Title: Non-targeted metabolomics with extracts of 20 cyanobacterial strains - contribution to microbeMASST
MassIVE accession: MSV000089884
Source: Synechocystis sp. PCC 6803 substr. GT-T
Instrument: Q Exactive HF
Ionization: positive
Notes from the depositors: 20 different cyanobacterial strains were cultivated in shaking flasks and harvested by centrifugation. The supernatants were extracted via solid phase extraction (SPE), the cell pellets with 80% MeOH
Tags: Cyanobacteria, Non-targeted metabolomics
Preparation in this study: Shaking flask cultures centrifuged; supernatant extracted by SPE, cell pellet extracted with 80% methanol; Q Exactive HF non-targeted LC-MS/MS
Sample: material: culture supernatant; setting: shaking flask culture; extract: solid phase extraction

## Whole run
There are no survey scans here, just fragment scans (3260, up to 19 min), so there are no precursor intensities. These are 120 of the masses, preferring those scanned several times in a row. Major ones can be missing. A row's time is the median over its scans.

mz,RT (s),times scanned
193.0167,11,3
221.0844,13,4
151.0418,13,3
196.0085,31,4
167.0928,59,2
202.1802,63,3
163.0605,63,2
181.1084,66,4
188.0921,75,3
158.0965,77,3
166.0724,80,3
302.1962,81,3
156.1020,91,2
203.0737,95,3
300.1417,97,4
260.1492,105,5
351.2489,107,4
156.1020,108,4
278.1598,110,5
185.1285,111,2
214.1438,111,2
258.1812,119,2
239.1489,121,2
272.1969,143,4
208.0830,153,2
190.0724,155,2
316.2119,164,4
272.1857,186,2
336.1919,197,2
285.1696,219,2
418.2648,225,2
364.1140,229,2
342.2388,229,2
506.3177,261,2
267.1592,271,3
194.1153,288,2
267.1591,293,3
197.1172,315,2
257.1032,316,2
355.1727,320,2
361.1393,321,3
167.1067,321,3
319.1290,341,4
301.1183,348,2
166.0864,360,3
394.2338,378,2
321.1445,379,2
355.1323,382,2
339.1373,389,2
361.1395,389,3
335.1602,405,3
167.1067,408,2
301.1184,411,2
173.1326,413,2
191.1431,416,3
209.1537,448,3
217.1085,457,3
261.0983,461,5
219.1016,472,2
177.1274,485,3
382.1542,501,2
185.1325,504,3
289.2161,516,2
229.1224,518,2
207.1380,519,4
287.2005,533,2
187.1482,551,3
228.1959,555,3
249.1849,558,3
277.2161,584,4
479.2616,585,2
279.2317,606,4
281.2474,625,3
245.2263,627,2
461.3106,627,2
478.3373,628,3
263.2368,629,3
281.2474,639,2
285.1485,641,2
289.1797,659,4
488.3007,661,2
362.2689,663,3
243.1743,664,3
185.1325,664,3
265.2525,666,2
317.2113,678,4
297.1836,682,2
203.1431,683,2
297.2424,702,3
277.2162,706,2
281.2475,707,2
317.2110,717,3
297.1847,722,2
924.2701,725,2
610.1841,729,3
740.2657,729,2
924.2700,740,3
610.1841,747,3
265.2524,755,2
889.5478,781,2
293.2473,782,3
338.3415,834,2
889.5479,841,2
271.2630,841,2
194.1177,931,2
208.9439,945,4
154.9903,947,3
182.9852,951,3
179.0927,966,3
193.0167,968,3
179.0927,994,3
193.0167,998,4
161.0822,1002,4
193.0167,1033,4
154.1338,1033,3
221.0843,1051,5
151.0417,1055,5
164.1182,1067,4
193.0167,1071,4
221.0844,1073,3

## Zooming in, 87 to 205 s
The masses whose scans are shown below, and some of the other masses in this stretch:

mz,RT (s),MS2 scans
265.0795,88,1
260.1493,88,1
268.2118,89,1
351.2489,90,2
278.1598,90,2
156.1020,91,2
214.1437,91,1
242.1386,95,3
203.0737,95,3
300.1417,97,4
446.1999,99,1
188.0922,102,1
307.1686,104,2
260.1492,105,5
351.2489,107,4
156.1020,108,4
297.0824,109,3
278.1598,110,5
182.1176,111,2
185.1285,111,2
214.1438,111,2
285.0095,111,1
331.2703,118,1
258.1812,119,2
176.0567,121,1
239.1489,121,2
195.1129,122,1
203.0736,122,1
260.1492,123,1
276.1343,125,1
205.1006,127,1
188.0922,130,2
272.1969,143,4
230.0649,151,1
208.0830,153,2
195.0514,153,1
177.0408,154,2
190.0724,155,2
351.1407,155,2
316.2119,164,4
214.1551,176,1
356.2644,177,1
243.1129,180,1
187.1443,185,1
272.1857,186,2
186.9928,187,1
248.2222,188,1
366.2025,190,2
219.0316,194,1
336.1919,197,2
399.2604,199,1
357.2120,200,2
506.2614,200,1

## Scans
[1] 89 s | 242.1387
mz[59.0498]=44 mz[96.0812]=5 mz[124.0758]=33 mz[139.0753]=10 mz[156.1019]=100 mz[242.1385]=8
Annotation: Composition C12H20NO4+; not identified further.
Assigned peaks: 242.1385: C12H20NO4+ precursor | 156.1019: C8H14NO2+ | 139.0753: C8H11O2+ | 124.0758: C7H10NO+ | 96.0812: C6H10N+ | 59.0498: C3H7O+

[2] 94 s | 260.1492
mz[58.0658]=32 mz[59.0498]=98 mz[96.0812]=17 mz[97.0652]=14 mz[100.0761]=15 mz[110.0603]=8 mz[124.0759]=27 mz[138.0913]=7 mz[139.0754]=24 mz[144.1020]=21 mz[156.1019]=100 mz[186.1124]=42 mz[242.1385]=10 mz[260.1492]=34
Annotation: Composition C12H22NO5+; not identified further.
Assigned peaks: 260.1492: C12H22NO5+ precursor | 242.1385: C12H20NO4+ | 186.1124: C9H16NO3+ | 156.1019: C8H14NO2+ | 144.1020: C7H14NO2+ | 139.0754: C8H11O2+ | 138.0913: C8H12NO+ | 124.0759: C7H10NO+ | 110.0603: C6H8NO+ | 100.0761: C5H10NO+ | 97.0652: C6H9O+ | 96.0812: C6H10N+ | 59.0498: C3H7O+ | 58.0658: C3H8N+

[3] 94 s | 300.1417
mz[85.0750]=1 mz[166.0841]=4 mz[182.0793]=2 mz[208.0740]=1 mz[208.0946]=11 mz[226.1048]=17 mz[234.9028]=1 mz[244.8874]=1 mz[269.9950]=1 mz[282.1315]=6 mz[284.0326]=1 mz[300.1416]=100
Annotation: Ion formula probably C12H23NNaO6+.
Assigned peaks: 300.1416: C12H23NNaO6+ precursor | 282.1315: C12H21NNaO5+ | 226.1048: C9H17NNaO4+ | 208.0946: C9H15NNaO3+ | 182.0793: C7H13NNaO3+ | 166.0841: C7H13NNaO2+

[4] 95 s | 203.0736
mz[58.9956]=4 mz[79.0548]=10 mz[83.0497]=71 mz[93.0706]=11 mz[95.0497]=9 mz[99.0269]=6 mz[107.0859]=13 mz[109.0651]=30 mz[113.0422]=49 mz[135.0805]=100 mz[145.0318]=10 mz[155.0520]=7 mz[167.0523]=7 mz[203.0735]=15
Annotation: Level 4: C9H15O3S+.
Assigned peaks: 203.0735: C9H15O3S+ precursor | 167.0523: C9H11OS+ | 155.0520: C8H11OS+ | 145.0318: C6H9O2S+ | 135.0805: C9H11O+ | 113.0422: C6H9S+ | 109.0651: C7H9O+ | 107.0859: C8H11+ | 99.0269: C5H7S+ | 95.0497: C6H7O+ | 93.0706: C7H9+ | 83.0497: C5H7O+ | 79.0548: C6H7+ | 58.9956: C2H3S+

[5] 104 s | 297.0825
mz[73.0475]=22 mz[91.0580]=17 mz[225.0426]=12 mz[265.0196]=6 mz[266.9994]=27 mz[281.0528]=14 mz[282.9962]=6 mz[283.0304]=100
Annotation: Reads as iron adduct ion (FeC10H25O4S+).

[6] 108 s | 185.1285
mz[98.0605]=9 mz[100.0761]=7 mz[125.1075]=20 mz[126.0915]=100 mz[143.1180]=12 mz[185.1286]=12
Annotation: Composition C9H17N2O2+; not identified further. Class: Pyrrolidines.
Assigned peaks: 185.1286: C9H17N2O2+ precursor | 143.1180: C7H15N2O+ | 126.0915: C7H12NO+ | 125.1075: C7H13N2+ | 100.0761: C5H10NO+ | 98.0605: C5H8NO+

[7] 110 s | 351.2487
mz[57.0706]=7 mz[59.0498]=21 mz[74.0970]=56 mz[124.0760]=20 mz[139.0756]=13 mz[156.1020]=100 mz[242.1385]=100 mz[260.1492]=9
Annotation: Candidate ion formulas, none certain: C16H35N2O6+ 0.51. Under C16H35N2O6+: fragment formulas: 156.1020 C8H14NO2+, 139.0756 C8H11O2+, 124.0760 C7H10NO+, 74.0970 C4H12N+, 59.0498 C3H7O+, 57.0706 C4H9+. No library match.

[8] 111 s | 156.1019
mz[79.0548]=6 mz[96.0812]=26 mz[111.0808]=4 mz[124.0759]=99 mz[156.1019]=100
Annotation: Composition C8H14NO2+; not identified further.
Assigned peaks: 156.1019: C8H14NO2+ precursor | 124.0759: C7H10NO+ | 111.0808: C7H11O+ | 96.0812: C6H10N+ | 79.0548: C6H7+

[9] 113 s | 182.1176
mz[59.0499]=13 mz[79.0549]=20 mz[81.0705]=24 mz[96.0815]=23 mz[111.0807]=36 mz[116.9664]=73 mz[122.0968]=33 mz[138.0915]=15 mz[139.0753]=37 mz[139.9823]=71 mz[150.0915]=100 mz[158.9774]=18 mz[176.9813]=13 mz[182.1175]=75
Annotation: Composition C10H16NO2+; not identified further.
Assigned peaks: 182.1175: C10H16NO2+ precursor | 150.0915: C9H12NO+ | 139.0753: C8H11O2+ | 138.0915: C8H12NO+ | 122.0968: C8H12N+ | 111.0807: C7H11O+ | 96.0815: C6H10N+ | 81.0705: C6H9+ | 79.0549: C6H7+ | 59.0499: C3H7O+

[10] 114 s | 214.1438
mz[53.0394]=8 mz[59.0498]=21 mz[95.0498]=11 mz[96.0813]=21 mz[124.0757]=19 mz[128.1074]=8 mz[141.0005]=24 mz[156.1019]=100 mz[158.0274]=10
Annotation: C11H20NO3+; most likely C11H19NO3 as [M+H]+. No structure assigned.
Assigned peaks: 156.1019: C8H14NO2+ | 128.1074: C7H14NO+ | 124.0757: C7H10NO+ | 96.0813: C6H10N+ | 95.0498: C6H7O+ | 59.0498: C3H7O+ | 53.0394: C4H5+

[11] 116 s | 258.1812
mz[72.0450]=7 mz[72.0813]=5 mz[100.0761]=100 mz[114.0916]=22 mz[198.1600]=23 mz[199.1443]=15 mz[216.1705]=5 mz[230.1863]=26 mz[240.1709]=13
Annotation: Composition C12H24N3O3+; not identified further.
Assigned peaks: 240.1709: C12H22N3O2+ | 230.1863: C11H24N3O2+ | 216.1705: C10H22N3O2+ | 199.1443: C10H19N2O2+ | 198.1600: C10H20N3O+ | 114.0916: C6H12NO+ | 100.0761: C5H10NO+ | 72.0813: C4H10N+ | 72.0450: C3H6NO+

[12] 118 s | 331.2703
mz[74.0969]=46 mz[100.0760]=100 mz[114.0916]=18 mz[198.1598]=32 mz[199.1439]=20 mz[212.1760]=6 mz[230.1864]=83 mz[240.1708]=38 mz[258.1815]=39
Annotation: Candidate ion formulas, none certain: C16H35N4O3+ 0.64. If right, neutral C16H34N4O3, [M+H]+. Under C16H35N4O3+: assigned ions: 258.1815 C12H24N3O3+, 230.1864 C11H24N3O2+, 212.1760 C11H22N3O+, 199.1439 C10H19N2O2+, 198.1598 C10H20N3O+, 114.0916 C6H12NO+, 100.0760 C5H10NO+, 74.0969 C4H12N+. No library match.

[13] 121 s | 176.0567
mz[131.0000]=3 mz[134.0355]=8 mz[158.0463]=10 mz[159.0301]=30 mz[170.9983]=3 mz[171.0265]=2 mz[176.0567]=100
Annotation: Likely N#Cc1c[nH]c2nc(N)[nH]c(=O)c12 (C7H5N5O, [M+H]+).
Structure candidates for C7H5N5O [M+H]+, most likely first: N#Cc1c[nH]c2nc(N)[nH]c(=O)c12: 0.75 | 2-amino-8-ethynyl-1,7-dihydropurin-6-one, C#Cc1nc2nc(N)[nH]c(=O)c2[nH]1: 0.06 | none of these: 0.19
Assigned peaks: 176.0567: C7H6N5O+ precursor | 158.0463: C7H4N5+ | 134.0355: C6H4N3O+

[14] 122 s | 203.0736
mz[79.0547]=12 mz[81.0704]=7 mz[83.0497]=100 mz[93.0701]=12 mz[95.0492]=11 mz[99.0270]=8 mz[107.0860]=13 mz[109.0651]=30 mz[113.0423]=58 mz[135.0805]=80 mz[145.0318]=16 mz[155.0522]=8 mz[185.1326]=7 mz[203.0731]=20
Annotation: Candidate ion formulas, none certain: C9H15O3S+ 0.88. Under C9H15O3S+: fragments: 155.0522 C8H11OS+, 145.0318 C6H9O2S+, 135.0805 C9H11O+, 113.0423 C6H9S+, 109.0651 C7H9O+, 107.0860 C8H11+, 99.0270 C5H7S+, 95.0492 C6H7O+, 93.0701 C7H9+, 83.0497 C5H7O+, 81.0704 C6H9+, 79.0547 C6H7+. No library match.

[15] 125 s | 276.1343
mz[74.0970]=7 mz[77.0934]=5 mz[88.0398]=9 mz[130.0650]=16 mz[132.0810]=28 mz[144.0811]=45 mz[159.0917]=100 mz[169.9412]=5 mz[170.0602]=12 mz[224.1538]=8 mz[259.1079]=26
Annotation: [M+H]+ of C14H17N3O3; probably tryptophylalanine, CC(NC(=O)C(N)Cc1c[nH]c2ccccc12)C(=O)O or a near isomer.
Assigned peaks: 259.1079: C14H15N2O3+ | 170.0602: C11H8NO+ | 159.0917: C10H11N2+ | 144.0811: C10H10N+ | 132.0810: C9H10N+ | 130.0650: C9H8N+ | 88.0398: C3H6NO2+ | 74.0970: C4H12N+

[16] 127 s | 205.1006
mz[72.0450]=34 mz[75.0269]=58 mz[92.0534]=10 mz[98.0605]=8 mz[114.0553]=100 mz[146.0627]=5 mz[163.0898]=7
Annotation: C8H17N2O2S+; most likely C8H16N2O2S as [M+H]+. No structure assigned.
Structure candidates for C8H16N2O2S [M+H]+, most likely first: CSCCNC(=O)CCNC(C)=O (in silico): 0.22 | none of these: 0.78
Assigned peaks: 163.0898: C6H15N2OS+ | 114.0553: C5H8NO2+ | 98.0605: C5H8NO+ | 92.0534: C3H10NS+ | 75.0269: C3H7S+ | 72.0450: C3H6NO+

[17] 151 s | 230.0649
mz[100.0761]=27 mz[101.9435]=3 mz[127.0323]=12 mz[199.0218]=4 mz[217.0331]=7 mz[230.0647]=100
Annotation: Composition C8H9N5NaO2+; not identified further. Another ion of the same compound would help confirm this.

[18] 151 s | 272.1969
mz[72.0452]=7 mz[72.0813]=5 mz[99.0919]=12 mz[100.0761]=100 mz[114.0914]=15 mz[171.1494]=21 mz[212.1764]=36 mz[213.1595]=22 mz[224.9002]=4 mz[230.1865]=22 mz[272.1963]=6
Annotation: [M+H]+ of C13H25N3O3; best candidate, uncertain: N-[4-[3-acetamidopropyl(acetyl)amino]butyl]acetamide, CC(=O)NCCCCN(CCCNC(C)=O)C(C)=O.
Structure candidates for C13H25N3O3 [M+H]+, most likely first: N-[4-[3-acetamidopropyl(acetyl)amino]butyl]acetamide, CC(=O)NCCCCN(CCCNC(C)=O)C(C)=O: 0.55 | none of these: 0.45
Assigned peaks: 272.1963: C13H26N3O3+ precursor | 230.1865: C11H24N3O2+ | 213.1595: C11H21N2O2+ | 212.1764: C11H22N3O+ | 171.1494: C9H19N2O+ | 114.0914: C6H12NO+ | 100.0761: C5H10NO+ | 99.0919: C5H11N2+ | 72.0813: C4H10N+ | 72.0452: C3H6NO+

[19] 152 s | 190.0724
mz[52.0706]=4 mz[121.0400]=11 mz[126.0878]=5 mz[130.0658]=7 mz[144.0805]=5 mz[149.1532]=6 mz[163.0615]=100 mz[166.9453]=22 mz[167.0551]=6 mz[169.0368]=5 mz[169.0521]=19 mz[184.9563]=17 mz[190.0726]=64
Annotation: Composition C8H8N5O+; not identified further. Another ion of the same compound would help confirm this.
Assigned peaks: 190.0726: C8H8N5O+ precursor | 163.0615: C7H7N4O+ | 121.0400: C6H5N2O+

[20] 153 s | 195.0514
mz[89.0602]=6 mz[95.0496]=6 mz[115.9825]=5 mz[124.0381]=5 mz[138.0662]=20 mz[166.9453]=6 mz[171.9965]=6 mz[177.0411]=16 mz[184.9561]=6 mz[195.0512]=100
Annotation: Precursor loses H2O to 177.0411. Fragments with one fitting formula: 89.0602 C4H9O2+. No formula scored well. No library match.

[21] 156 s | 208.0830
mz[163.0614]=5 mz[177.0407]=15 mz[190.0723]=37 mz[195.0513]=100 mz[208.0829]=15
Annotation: C8H10N5O2+; most likely C8H9N5O2 as [M+H]+. No structure assigned. Some main peaks are unassigned, so the spectrum may be mixed.

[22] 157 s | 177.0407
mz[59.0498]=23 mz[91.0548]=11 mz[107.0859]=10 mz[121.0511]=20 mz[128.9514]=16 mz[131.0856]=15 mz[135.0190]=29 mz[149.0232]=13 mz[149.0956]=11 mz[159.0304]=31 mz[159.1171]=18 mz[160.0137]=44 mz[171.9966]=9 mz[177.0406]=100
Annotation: Ion formula probably C7H5N4O2+. May be an in-source fragment.

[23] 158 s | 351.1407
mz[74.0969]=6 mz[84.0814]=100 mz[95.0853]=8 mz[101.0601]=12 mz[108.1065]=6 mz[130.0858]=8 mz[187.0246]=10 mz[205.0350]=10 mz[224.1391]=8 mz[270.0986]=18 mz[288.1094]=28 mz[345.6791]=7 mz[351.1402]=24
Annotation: C14H27N2O4S2+; most likely C14H26N2O4S2 as [M+H]+. No structure assigned.
Assigned peaks: 351.1402: C14H27N2O4S2+ precursor | 288.1094: C13H22NO2S2+ | 270.0986: C13H20NOS2+ | 205.0350: C8H13O2S2+ | 187.0246: C8H11OS2+ | 130.0858: C6H12NO2+ | 101.0601: C5H9O2+ | 95.0853: C7H11+ | 84.0814: C5H10N+ | 74.0969: C4H12N+

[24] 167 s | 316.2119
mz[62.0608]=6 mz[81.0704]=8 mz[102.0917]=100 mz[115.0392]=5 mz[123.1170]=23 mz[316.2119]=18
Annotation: C16H30NO5+; most likely C16H29NO5 as [M+H]+. No structure assigned.
Structure candidates for C16H29NO5 [M+H]+, most likely first: COC(=O)CCC(=O)OCCN1C(C)(C)CC(O)CC1(C)C: 0.11 | CC1(C)CC(OC(=O)CCCC(=O)O)CC(C)(C)N1CCO (in silico): 0.03 | COC(=O)CCC(=O)OC1CC(C)(C)N(CCO)C(C)(C)C1 (in silico): 0.03 | none of these: 0.83
Assigned peaks: 316.2119: C16H30NO5+ precursor | 123.1170: C9H15+ | 115.0392: C5H7O3+ | 102.0917: C5H12NO+ | 81.0704: C6H9+ | 62.0608: C2H8NO+

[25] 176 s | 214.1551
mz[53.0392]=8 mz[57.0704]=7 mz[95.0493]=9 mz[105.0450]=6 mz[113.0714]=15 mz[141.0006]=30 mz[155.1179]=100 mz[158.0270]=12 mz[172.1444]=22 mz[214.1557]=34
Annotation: C10H20N3O2+; most likely C10H19N3O2 as [M+H]+. No structure assigned.
Structure candidates for C10H19N3O2 [M+H]+, most likely first: CC(=O)NCCCCN1CCCNC1=O (in silico): 0.13 | none of these: 0.87
Assigned peaks: 214.1557: C10H20N3O2+ precursor | 172.1444: C8H18N3O+ | 155.1179: C8H15N2O+ | 113.0714: C5H9N2O+ | 105.0450: C6H5N2+ | 95.0493: C6H7O+ | 57.0704: C4H9+ | 53.0392: C4H5+

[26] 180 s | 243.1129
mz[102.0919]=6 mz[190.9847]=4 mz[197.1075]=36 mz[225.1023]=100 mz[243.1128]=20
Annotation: C14H15N2O2+; most likely C14H14N2O2 as [M+H]+. No structure assigned.
Assigned peaks: 243.1128: C14H15N2O2+ precursor | 225.1023: C14H13N2O+ | 197.1075: C13H13N2+

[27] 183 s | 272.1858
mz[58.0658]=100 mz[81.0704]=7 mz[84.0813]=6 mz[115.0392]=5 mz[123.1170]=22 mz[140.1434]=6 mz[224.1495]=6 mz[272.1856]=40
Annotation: C14H26NO4+; most likely C14H25NO4 as [M+H]+. No structure assigned.
Structure candidates for C14H25NO4 [M+H]+, most likely first: COC(=O)CCC(=O)OC1CC(C)(C)NC(C)(C)C1: 0.25 | CC1(C)CC(OC(=O)CCCC(=O)O)CC(C)(C)N1: 0.23 | CC(CC(=O)OC1CC(C)(C)NC(C)(C)C1)C(=O)O: 0.04 | none of these: 0.48
Assigned peaks: 272.1856: C14H26NO4+ precursor | 140.1434: C9H18N+ | 123.1170: C9H15+ | 115.0392: C5H7O3+ | 84.0813: C5H10N+ | 81.0704: C6H9+ | 58.0658: C3H8N+

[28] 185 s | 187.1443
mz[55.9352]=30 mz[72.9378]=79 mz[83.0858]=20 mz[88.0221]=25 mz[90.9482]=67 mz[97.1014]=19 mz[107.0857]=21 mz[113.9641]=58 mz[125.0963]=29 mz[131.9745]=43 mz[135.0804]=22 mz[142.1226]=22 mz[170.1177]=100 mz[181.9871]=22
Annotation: C9H19N2O2+; most likely C9H18N2O2 as [M+H]+. No structure assigned. Some main peaks are unassigned, so the spectrum may be mixed.

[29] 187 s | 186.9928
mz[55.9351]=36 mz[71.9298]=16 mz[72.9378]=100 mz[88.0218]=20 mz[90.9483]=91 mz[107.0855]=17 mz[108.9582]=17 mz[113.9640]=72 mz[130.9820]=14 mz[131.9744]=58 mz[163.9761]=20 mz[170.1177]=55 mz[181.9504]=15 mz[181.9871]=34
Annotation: Reads as inorganic or metal-containing ion.

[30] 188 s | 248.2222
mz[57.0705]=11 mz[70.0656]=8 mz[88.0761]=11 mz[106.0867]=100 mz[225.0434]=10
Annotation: C13H30NO3+; most likely C13H29NO3 as [M+H]+. No structure assigned.
Assigned peaks: 106.0867: C4H12NO2+ | 88.0761: C4H10NO+ | 70.0656: C4H8N+ | 57.0705: C4H9+

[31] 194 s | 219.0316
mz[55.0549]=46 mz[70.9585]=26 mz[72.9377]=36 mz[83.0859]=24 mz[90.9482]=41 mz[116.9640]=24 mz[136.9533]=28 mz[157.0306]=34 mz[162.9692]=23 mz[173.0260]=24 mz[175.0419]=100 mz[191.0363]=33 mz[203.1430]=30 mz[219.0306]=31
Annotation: Reads as iron adduct ion (FeC7H15O4+).

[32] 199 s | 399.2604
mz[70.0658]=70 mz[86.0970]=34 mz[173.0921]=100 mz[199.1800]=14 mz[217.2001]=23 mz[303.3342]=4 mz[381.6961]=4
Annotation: C19H35N4O5+; most likely C19H34N4O5 as [M+H]+. No structure assigned.
Assigned peaks: 173.0921: C7H13N2O3+ | 86.0970: C5H12N+ | 70.0658: C4H8N+

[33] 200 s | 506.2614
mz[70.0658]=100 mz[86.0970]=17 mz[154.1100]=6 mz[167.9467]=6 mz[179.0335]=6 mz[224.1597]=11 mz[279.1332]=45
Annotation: C24H36N5O7+; most likely C24H35N5O7 as [M+H]+. No structure assigned.
Assigned peaks: 279.1332: C12H17N5O3+• | 179.0335: C9H7O4+ | 154.1100: C6H12N5+ | 86.0970: C5H12N+ | 70.0658: C4H8N+

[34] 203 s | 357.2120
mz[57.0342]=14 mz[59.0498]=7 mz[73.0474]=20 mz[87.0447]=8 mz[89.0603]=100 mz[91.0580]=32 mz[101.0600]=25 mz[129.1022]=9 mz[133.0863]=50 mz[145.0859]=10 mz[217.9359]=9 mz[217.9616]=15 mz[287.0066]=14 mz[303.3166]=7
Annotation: Ion formula probably C15H33O9+. Another ion of the same compound would help confirm this.
Assigned peaks: 145.0859: C7H13O3+ | 133.0863: C6H13O3+ | 101.0600: C5H9O2+ | 89.0603: C4H9O2+ | 87.0447: C4H7O2+ | 59.0498: C3H7O+ | 57.0342: C3H5O+

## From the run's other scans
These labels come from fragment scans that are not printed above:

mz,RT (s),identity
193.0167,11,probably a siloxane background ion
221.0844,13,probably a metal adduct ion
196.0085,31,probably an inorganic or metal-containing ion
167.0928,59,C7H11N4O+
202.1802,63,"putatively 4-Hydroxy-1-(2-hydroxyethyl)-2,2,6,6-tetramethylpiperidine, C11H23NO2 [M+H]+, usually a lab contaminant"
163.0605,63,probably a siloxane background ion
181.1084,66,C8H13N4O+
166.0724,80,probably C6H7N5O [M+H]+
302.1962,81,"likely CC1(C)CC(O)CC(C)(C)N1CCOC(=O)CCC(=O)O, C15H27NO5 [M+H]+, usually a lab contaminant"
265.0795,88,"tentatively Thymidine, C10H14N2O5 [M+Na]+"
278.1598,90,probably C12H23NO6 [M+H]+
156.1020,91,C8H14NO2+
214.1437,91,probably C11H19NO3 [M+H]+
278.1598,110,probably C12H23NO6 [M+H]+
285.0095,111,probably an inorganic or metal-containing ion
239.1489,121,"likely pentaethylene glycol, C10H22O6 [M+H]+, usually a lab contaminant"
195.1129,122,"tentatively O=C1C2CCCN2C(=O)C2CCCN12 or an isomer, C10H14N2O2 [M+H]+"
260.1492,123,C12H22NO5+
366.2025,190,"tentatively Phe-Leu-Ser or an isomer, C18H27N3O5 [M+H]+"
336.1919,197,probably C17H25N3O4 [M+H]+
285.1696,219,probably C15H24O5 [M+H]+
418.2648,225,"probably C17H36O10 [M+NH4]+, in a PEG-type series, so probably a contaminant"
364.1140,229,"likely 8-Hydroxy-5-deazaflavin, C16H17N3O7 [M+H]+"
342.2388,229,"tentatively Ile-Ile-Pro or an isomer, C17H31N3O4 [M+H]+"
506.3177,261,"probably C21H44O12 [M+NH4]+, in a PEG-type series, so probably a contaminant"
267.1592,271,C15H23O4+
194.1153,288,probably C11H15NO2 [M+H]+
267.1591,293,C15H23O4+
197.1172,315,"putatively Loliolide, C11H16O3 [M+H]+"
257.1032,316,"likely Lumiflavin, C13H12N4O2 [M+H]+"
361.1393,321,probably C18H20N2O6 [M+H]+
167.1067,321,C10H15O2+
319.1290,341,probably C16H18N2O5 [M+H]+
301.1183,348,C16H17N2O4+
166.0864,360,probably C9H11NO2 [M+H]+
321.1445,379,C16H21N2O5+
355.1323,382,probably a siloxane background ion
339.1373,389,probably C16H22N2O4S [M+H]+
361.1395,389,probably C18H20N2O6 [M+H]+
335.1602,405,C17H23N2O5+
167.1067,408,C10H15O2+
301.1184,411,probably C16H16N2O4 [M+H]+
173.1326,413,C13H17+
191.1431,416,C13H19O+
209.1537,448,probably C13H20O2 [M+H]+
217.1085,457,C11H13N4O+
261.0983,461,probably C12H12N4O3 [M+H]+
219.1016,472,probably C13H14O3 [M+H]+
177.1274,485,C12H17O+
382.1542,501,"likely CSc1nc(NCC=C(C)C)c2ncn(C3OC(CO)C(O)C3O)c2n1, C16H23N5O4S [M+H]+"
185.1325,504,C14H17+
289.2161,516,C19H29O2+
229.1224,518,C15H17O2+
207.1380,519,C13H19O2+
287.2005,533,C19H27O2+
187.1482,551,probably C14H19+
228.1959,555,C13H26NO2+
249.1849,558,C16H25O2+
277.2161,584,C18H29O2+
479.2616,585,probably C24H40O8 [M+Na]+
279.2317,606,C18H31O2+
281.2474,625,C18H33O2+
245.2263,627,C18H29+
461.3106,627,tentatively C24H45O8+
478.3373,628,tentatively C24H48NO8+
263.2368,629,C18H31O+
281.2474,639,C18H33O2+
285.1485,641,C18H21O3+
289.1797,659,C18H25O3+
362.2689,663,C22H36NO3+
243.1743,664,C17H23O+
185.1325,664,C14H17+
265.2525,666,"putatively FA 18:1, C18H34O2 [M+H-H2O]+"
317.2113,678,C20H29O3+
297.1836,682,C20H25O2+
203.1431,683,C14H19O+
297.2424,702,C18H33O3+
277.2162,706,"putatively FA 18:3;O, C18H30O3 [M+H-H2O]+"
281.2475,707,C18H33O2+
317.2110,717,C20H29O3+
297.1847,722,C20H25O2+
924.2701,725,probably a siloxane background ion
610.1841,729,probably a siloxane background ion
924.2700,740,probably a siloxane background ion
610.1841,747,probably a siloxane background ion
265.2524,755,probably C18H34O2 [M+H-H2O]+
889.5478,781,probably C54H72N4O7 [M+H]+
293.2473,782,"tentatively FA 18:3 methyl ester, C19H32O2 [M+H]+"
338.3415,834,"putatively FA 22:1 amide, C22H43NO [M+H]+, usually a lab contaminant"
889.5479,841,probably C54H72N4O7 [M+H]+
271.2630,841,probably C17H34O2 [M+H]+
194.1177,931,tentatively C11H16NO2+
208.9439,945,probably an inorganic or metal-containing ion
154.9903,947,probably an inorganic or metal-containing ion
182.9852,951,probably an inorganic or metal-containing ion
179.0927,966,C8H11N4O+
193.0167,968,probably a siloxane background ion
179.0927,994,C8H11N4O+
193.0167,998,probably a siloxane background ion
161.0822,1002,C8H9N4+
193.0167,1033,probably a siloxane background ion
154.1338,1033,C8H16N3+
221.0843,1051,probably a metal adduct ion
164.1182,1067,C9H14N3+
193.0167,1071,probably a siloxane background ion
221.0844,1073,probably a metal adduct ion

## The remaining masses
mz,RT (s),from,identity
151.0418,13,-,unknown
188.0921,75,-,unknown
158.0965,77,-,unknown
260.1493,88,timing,probably [M+H-H2O]+ of the molecule that gives 278.1598 (C12H23NO6)
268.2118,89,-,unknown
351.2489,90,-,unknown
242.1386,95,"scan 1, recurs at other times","C12H20NO4+ (perhaps background, or a peak's tail)"
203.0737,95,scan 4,C9H15O3S+
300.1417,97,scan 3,tentatively C12H23NNaO6+
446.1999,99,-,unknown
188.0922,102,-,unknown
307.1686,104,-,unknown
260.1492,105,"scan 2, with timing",probably [M+H-H2O]+ of the molecule that gives 278.1598 (C12H23NO6)
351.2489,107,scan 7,unknown
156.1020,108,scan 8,C8H14NO2+
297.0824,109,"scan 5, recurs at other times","probably an iron adduct ion (perhaps background, or a peak's tail)"
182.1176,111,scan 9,C10H16NO2+
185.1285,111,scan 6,C9H17N2O2+
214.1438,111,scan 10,probably C11H19NO3 [M+H]+
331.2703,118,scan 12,unknown
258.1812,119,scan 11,C12H24N3O3+
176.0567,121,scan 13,"likely N#Cc1c[nH]c2nc(N)[nH]c(=O)c12, C7H5N5O [M+H]+"
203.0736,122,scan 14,unknown
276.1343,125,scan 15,"likely tryptophylalanine or an isomer, C14H17N3O3 [M+H]+"
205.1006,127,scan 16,probably C8H16N2O2S [M+H]+
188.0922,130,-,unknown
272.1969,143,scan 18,"tentatively N-[4-[3-acetamidopropyl(acetyl)amino]butyl]acetamide, C13H25N3O3 [M+H]+"
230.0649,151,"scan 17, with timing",probably [M+Na]+ of the molecule that gives 208.0830 (C8H9N5O2)
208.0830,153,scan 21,probably C8H9N5O2 [M+H]+ (the spectrum may be mixed)
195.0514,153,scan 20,unknown
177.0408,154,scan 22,tentatively C7H5N4O2+
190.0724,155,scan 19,probably C8H8N5O+
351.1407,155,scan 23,probably C14H26N2O4S2 [M+H]+
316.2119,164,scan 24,probably C16H29NO5 [M+H]+
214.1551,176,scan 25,probably C10H19N3O2 [M+H]+
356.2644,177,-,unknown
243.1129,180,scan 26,probably C14H14N2O2 [M+H]+
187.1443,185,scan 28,probably C9H18N2O2 [M+H]+ (the spectrum may be mixed)
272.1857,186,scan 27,probably C14H25NO4 [M+H]+
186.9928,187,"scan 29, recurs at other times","probably an inorganic or metal-containing ion (perhaps background, or a peak's tail)"
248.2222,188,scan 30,probably C13H29NO3 [M+H]+
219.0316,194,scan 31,probably an iron adduct ion
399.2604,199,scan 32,probably C19H34N4O5 [M+H]+
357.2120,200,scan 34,"tentatively C15H33O9+, in a PEG-type series, so probably a contaminant"
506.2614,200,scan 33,probably C24H35N5O7 [M+H]+
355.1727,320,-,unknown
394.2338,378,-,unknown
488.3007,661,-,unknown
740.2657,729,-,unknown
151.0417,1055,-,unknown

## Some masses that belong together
- At 90 s, 2 masses probably come from one molecule, C12H23NO6: 278.1598 [M+H]+ and 260.1493 [M+H-H2O]+.
- At 110 s, 2 masses probably come from one molecule, C12H23NO6: 278.1598 [M+H]+ and 260.1492 [M+H-H2O]+.
- At 153 s, 2 masses probably come from one molecule, C8H9N5O2: 208.0830 [M+H]+ and 230.0649 [M+Na]+.